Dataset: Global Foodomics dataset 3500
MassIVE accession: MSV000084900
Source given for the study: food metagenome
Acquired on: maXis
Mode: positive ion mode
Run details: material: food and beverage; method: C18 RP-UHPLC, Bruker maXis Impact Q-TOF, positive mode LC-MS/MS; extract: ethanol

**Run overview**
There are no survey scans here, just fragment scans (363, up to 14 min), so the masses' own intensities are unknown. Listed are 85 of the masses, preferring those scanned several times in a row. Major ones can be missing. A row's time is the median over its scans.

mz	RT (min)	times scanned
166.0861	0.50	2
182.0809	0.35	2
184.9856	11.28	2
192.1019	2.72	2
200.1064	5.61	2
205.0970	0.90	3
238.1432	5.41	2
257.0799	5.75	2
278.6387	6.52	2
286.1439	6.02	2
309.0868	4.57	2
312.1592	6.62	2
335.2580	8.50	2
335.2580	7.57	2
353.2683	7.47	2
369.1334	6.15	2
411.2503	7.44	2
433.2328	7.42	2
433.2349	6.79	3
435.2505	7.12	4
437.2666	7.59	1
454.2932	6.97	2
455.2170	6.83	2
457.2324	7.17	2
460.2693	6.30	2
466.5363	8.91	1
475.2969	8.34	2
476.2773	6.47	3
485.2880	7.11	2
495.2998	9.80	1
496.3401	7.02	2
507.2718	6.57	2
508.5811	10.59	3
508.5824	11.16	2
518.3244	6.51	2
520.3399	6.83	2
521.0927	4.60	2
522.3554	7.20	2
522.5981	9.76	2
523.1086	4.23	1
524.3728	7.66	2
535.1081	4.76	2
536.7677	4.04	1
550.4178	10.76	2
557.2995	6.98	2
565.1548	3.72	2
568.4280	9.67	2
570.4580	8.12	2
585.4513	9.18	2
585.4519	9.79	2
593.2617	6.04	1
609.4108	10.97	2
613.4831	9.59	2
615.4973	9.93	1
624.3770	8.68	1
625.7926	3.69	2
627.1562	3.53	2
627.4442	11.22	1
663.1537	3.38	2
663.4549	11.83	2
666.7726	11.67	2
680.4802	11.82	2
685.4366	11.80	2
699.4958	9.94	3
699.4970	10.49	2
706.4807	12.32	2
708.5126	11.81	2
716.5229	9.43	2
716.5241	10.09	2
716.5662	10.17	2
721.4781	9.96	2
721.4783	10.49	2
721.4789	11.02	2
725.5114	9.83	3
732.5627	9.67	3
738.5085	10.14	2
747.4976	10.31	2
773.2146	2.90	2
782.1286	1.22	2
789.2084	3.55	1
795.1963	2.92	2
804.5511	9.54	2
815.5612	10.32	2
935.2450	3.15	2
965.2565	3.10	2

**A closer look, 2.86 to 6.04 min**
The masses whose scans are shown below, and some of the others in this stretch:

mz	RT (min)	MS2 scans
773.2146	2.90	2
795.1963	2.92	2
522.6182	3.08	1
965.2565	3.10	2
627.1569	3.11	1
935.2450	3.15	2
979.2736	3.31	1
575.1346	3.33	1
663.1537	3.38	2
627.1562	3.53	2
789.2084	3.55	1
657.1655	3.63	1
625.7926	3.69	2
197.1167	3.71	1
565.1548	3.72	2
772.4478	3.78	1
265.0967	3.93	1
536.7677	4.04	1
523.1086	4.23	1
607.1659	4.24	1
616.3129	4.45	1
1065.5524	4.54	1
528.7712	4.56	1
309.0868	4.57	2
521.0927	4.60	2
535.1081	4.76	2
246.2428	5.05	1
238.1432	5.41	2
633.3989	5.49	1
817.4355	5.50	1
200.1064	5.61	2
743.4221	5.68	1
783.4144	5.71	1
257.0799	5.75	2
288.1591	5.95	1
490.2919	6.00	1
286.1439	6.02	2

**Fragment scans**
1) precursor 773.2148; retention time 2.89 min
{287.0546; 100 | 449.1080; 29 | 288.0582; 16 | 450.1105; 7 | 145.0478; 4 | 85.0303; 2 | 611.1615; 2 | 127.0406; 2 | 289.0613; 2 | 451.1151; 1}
The ion is C33H41O21+.
Peaks: 287.0546 = C15H11O6+; 449.1080 = C21H21O11+

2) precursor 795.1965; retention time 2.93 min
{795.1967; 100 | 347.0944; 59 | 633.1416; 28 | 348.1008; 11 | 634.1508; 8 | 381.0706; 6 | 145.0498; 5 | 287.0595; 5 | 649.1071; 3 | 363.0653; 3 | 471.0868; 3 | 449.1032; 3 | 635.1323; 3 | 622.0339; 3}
Ion C33H40NaO21+, likely [M+Na]+ of C33H40O21; structure open.
Structure candidates for C33H40O21 [M+Na]+, most likely first: Kaempferol 3-sophoroside-7-glucoside, O=c1c(OC2OC(CO)C(O)C(O)C2OC2OC(CO)C(O)C(O)C2O)c(-c2ccc(O)cc2)oc2cc(OC3OC(CO)C(O)C(O)C3O)cc(O)c12: 0.07; O=c1c(OC2OC(CO)C(O)C(O)C2O)c(-c2ccc(O)cc2)oc2cc(OC3OC(CO)C(O)C(O)C3OC3OC(CO)C(O)C(O)C3O)cc(O)c12: 0.05; other: 0.88
Peaks: 145.0498 = C6H9O4+; 287.0595 = C8H15O11+; 347.0944 = C12H20NaO10+; 449.1032 = C19H22NaO11+; 471.0868 = C21H20NaO11+; 633.1416 = C27H30NaO16+; 795.1967 = precursor

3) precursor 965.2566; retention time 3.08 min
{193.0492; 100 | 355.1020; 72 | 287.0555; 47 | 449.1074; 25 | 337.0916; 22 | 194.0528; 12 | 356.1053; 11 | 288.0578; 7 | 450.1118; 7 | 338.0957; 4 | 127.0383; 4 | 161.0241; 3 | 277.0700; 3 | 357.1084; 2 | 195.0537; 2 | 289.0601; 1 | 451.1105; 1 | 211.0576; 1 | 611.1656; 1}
Tentatively COc1cc(C=CC(=O)OC2C(OC3C(Oc4c(-c5ccc(O)cc5)oc5cc(OC6OC(CO)C(O)C(O)C6O)cc(O)c5c4=O)OC(CO)C(O)C3O)OC(CO)C(O)C2O)cc(O)c1O or a related isomer (C43H48O25, [M+H]+).
Structure candidates for C43H48O25 [M+H]+, most likely first: COc1cc(C=CC(=O)OC2C(OC3C(Oc4c(-c5ccc(O)cc5)oc5cc(OC6OC(CO)C(O)C(O)C6O)cc(O)c5c4=O)OC(CO)C(O)C3O)OC(CO)C(O)C2O)cc(O)c1O: 0.15; other: 0.85
Peaks: 127.0383 = C6H7O3+; 193.0492 = C10H9O4+; 287.0555 = C15H11O6+; 337.0916 = C16H17O8+; 355.1020 = C16H19O9+; 449.1074 = C21H21O11+

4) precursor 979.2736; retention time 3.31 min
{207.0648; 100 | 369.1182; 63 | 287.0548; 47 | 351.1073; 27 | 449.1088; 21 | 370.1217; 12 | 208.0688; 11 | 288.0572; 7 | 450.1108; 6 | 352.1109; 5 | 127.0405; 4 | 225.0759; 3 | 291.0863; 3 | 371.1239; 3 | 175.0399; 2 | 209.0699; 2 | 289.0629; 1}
Tentatively COc1cc(C=CC(=O)OC2C(OC3C(Oc4c(-c5ccc(O)cc5)oc5cc(OC6OC(CO)C(O)C(O)C6O)cc(O)c5c4=O)OC(CO)C(O)C3O)OC(CO)C(O)C2O)cc(OC)c1O or a related isomer (C44H50O25, [M+H]+). Likely class: Flavonoids.
Structure candidates for C44H50O25 [M+H]+, most likely first: COc1cc(C=CC(=O)OC2C(OC3C(Oc4c(-c5ccc(O)cc5)oc5cc(OC6OC(CO)C(O)C(O)C6O)cc(O)c5c4=O)OC(CO)C(O)C3O)OC(CO)C(O)C2O)cc(OC)c1O: 0.11; COc1cc(C=CC(=O)OC2C(Oc3c(-c4ccc(O)cc4)oc4cc(OC5OC(CO)C(O)C(O)C5OC5OC(CO)C(O)C(O)C5O)cc(O)c4c3=O)OC(CO)C(O)C2O)cc(OC)c1O: 0.10; COc1cc(C=CC(=O)OCC2OC(OC3C(Oc4c(-c5ccc(O)cc5)oc5cc(OC6OC(CO)C(O)C(O)C6O)cc(O)c5c4=O)OC(CO)C(O)C3O)C(O)C(O)C2O)cc(OC)c1O: 0.04; other: 0.75
Peaks: 207.0648 = C11H11O4+; 287.0548 = C15H11O6+; 351.1073 = C17H19O8+; 369.1182 = C17H21O9+; 449.1088 = C21H21O11+

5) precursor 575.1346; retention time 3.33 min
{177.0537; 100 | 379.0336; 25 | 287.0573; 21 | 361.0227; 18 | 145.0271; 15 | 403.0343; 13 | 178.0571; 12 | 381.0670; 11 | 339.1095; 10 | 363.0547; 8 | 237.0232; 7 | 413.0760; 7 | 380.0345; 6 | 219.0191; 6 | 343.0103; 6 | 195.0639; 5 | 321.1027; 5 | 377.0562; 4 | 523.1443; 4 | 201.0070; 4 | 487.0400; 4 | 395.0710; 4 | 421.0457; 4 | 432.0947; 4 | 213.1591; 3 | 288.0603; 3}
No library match. Formula candidates: C22H27N2O16+ 0.11.

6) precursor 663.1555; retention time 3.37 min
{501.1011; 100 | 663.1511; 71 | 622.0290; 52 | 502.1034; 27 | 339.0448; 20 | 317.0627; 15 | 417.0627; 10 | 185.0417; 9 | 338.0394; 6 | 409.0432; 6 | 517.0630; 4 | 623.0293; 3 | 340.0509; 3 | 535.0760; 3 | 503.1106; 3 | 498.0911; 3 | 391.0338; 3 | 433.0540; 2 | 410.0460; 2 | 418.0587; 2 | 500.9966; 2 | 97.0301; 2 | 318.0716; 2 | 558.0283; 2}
[M+Na]+ of C28H32O17: Isorhamnetin-3,7-di-O-glucoside, COc1cc(-c2oc3cc(OC4OC(CO)C(O)C(O)C4O)cc(O)c3c(=O)c2OC2OC(CO)C(O)C(O)C2O)ccc1O, or an isomer much like it.
Structure candidates for C28H32O17 [M+Na]+, most likely first: Isorhamnetin-3,7-di-O-glucoside, COc1cc(-c2oc3cc(OC4OC(CO)C(O)C(O)C4O)cc(O)c3c(=O)c2OC2OC(CO)C(O)C(O)C2O)ccc1O: 0.10; COc1ccc(-c2cc(=O)c3c(O)c(OC4OC(CO)C(O)C(O)C4O)c(O)c(OC4OC(CO)C(O)C(O)C4O)c3o2)cc1: 0.05; COc1cc(-c2oc3cc(O)cc(O)c3c(=O)c2OC2OC(CO)C(O)C(O)C2O)ccc1OC1OC(CO)C(O)C(O)C1O: 0.04; other: 0.81
Peaks: 185.0417 = C6H10NaO5+; 317.0627 = C14H14NaO7+; 417.0627 = C14H18NaO13+; 501.1011 = C22H22NaO12+; 663.1511 = precursor

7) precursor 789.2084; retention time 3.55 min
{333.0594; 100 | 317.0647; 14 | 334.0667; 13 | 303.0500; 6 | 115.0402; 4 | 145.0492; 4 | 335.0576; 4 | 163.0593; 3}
The ion is C33H41O22+.
Peaks: 303.0500 = C15H11O7+; 317.0647 = C16H13O7+; 333.0594 = C16H13O8+; 334.0667 = C16H14O8+•

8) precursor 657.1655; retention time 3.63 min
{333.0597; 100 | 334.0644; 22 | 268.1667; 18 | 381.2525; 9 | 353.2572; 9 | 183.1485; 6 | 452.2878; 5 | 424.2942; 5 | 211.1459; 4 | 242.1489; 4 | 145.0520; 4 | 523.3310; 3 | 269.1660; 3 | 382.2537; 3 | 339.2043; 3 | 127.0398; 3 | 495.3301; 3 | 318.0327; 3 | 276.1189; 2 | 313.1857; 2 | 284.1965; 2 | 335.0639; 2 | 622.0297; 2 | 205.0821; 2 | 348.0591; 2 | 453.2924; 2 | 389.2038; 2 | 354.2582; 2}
Ion C28H33O18+, likely [M+H]+ of C28H32O18; structure open.
Peaks: 268.1667 = C15H24O4+•; 333.0597 = C16H13O8+

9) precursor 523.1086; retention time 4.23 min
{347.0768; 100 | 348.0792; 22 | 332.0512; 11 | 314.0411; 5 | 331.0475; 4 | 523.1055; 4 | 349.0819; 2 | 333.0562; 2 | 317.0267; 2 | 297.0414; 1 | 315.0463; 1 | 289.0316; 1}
Ion C23H23O14+, likely [M+H]+ of C23H22O14; structure open.
Structure candidates for C23H22O14 [M+H]+, most likely first: Spinatoside, COc1c(O)cc2oc(-c3ccc(OC4OC(C(=O)O)C(O)C(O)C4O)c(O)c3)c(OC)c(=O)c2c1O: 0.10; COc1c(O)cc2oc(-c3ccc(O)c(OC4OC(C(=O)O)C(O)C(O)C4O)c3)c(OC)c(=O)c2c1O: 0.04; other: 0.86
Peaks: 332.0512 = C16H12O8+•; 347.0768 = C17H15O8+; 523.1055 = precursor

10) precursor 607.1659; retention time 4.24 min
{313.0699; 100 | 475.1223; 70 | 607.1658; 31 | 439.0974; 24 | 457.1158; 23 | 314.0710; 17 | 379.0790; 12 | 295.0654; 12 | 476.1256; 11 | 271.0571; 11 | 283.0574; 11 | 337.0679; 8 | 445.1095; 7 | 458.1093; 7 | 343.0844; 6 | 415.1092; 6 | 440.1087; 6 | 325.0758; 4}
Ion C28H31O15+, likely [M+H]+ of C28H30O15; structure open.
Peaks: 295.0654 = C10H15O10+; 313.0699 = C17H13O6+; 325.0758 = C11H17O11+; 379.0790 = C21H15O7+; 415.1092 = C14H23O14+; 475.1223 = C23H23O11+; 607.1658 = precursor

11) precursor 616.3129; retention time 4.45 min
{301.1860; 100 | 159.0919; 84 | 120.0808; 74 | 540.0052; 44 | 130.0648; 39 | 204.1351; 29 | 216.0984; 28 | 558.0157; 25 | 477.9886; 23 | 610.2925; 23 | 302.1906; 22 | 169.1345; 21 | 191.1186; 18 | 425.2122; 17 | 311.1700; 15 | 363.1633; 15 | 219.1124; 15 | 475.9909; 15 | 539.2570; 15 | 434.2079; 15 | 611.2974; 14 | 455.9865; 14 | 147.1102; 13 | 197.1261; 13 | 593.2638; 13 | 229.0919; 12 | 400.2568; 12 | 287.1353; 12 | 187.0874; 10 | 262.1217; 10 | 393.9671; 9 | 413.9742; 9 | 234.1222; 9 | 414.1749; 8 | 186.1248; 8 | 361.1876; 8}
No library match. No confident formula. Small ions: 169.1345 C9H17N2O+, 130.0648 C9H8N+, 120.0808 C8H10N+. Often a marker: 130.0648 (indole methylene), 120.0808 (phenylalanine immonium); isomers are possible.

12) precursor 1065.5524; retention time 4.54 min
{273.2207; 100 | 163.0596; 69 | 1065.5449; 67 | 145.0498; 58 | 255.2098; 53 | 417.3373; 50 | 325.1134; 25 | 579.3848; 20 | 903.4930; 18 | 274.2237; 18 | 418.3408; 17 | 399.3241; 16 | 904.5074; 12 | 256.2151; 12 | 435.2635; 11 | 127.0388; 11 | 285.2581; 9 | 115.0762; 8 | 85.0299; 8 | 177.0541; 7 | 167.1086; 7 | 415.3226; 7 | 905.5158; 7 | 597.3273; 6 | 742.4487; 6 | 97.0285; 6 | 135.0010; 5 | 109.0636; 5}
The ion is C51H85O23+.
Peaks: 97.0285 = C5H5O2+; 115.0762 = C6H11O2+; 127.0388 = C6H7O3+; 145.0498 = C6H9O4+; 163.0596 = C6H11O5+; 177.0541 = C10H9O3+; 255.2098 = C19H27+; 273.2207 = C19H29O+; 285.2581 = C21H33+; 325.1134 = C12H21O10+; 399.3241 = C27H43O2+; 415.3226 = C27H43O3+; 417.3373 = C27H45O3+; 597.3273 = C31H49O11+; 903.4930 = C45H75O18+; 904.5074 = C45H76O18+•; 905.5158 = C45H77O18+; 1065.5449 = precursor

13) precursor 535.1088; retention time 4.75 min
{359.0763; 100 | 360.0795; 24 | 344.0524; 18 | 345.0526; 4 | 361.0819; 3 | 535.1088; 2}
Ion C24H23O14+, likely [M+H]+ of C24H22O14; structure open.
Structure candidates for C24H22O14 [M+H]+, most likely first: COc1cc(-c2oc3cc4c(c(O)c3c(=O)c2OC)OCO4)ccc1OC1OC(C(=O)O)C(O)C(O)C1O: 0.13; other: 0.87
Peaks: 344.0524 = C17H12O8+•; 359.0763 = C18H15O8+; 535.1088 = precursor

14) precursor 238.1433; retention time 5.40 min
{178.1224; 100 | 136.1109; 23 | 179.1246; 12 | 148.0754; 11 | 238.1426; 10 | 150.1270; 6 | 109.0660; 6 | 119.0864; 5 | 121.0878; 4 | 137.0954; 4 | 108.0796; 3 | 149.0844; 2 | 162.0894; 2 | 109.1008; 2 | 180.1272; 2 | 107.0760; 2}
Ion C13H20NO3+, likely [M+H]+ of C13H19NO3; structure open.
Peaks: 119.0864 = C9H11+; 136.1109 = C9H14N+; 137.0954 = C9H13O+; 148.0754 = C9H10NO+; 150.1270 = C10H16N+; 178.1224 = C11H16NO+; 238.1426 = precursor

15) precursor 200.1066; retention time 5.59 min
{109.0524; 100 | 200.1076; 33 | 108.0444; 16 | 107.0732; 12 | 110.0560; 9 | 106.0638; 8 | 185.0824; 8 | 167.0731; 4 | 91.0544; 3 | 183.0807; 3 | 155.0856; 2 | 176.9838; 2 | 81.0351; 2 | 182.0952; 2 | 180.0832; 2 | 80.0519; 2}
Tentatively 3-(4-methylanilino)phenol, Cc1ccc(Nc2cccc(O)c2)cc1 or a related isomer (C13H13NO, [M+H]+). Likely class: Benzene and substituted derivatives.
Peaks: 107.0732 = C7H9N+•; 108.0444 = C6H6NO+; 109.0524 = C6H7NO+•; 200.1076 = precursor

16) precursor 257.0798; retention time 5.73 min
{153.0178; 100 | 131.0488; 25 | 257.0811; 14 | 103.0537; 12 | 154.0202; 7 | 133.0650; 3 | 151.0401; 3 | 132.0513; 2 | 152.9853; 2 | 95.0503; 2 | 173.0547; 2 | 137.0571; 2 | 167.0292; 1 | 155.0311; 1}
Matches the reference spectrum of Pinocembrin. Formula C15H12O4, ion [M+H]+, structure c12c(O)cc(O)cc1OC(c1ccccc1)CC2=O. Stereochemistry is not determined.
Peaks: 103.0537 = C8H7+; 131.0488 = C9H7O+; 151.0401 = C8H7O3+; 153.0178 = C7H5O4+; 257.0811 = precursor

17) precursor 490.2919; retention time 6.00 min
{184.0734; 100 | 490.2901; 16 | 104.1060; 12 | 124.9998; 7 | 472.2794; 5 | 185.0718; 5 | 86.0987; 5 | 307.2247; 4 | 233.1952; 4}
LPC 16:3, C24H44NO7P, [M+H]+; lysophosphatidylcholine by its class-specific fragments.
Peaks: 104.1060 = C5H14NO+; 124.9998 = C2H6O4P+; 184.0734 = C5H15NO4P+; 307.2247 = C19H31O3+; 472.2794 = C24H43NO6P+; 490.2901 = precursor

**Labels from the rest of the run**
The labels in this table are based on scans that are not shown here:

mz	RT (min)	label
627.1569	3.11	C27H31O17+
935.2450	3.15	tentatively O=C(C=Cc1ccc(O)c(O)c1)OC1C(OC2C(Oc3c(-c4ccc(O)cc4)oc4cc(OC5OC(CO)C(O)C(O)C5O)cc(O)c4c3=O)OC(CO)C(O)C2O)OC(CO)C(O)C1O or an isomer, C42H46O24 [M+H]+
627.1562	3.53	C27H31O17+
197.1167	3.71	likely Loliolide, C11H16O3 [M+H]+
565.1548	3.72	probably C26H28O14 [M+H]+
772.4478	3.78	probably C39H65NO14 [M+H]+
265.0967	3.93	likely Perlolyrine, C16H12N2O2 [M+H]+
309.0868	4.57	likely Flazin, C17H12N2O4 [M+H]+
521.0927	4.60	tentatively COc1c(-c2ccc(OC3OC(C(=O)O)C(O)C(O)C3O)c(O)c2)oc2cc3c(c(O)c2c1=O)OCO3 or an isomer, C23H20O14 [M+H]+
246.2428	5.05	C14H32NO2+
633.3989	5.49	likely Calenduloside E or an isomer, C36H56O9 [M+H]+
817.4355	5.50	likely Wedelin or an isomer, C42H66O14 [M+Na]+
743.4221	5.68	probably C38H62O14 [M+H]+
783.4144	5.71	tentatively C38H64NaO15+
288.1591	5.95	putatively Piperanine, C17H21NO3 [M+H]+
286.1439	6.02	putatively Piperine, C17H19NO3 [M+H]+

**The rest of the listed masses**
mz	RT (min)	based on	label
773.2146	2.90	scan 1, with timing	probably [M+H]+ of the molecule that gives 795.1963 (C33H40O21)
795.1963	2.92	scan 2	probably C33H40O21 [M+Na]+
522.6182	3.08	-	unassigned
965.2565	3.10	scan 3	tentatively COc1cc(C=CC(=O)OC2C(OC3C(Oc4c(-c5ccc(O)cc5)oc5cc(OC6OC(CO)C(O)C(O)C6O)cc(O)c5c4=O)OC(CO)C(O)C3O)OC(CO)C(O)C2O)cc(O)c1O or an isomer, C43H48O25 [M+H]+
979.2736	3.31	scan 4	tentatively COc1cc(C=CC(=O)OC2C(OC3C(Oc4c(-c5ccc(O)cc5)oc5cc(OC6OC(CO)C(O)C(O)C6O)cc(O)c5c4=O)OC(CO)C(O)C3O)OC(CO)C(O)C2O)cc(OC)c1O or an isomer, C44H50O25 [M+H]+
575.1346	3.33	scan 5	unassigned
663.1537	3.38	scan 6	Isorhamnetin-3,7-di-O-glucoside or an isomer, C28H32O17 [M+Na]+
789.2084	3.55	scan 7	C33H41O22+
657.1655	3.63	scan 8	probably C28H32O18 [M+H]+
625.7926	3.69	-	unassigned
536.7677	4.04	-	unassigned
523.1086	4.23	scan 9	probably C23H22O14 [M+H]+
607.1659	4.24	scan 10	probably C28H30O15 [M+H]+
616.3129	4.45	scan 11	unassigned
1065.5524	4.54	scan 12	C51H85O23+
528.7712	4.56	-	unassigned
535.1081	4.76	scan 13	probably C24H22O14 [M+H]+
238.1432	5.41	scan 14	probably C13H19NO3 [M+H]+
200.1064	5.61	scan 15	tentatively 3-(4-methylanilino)phenol or an isomer, C13H13NO [M+H]+
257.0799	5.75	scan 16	putatively Pinocembrin, C15H12O4 [M+H]+
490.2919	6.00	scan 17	LPC 16:3, C24H44NO7P [M+H]+

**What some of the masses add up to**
- At 2.92 min, 2 masses probably come from one molecule, C33H40O21: 795.1963 [M+Na]+ and 773.2146 [M+H]+.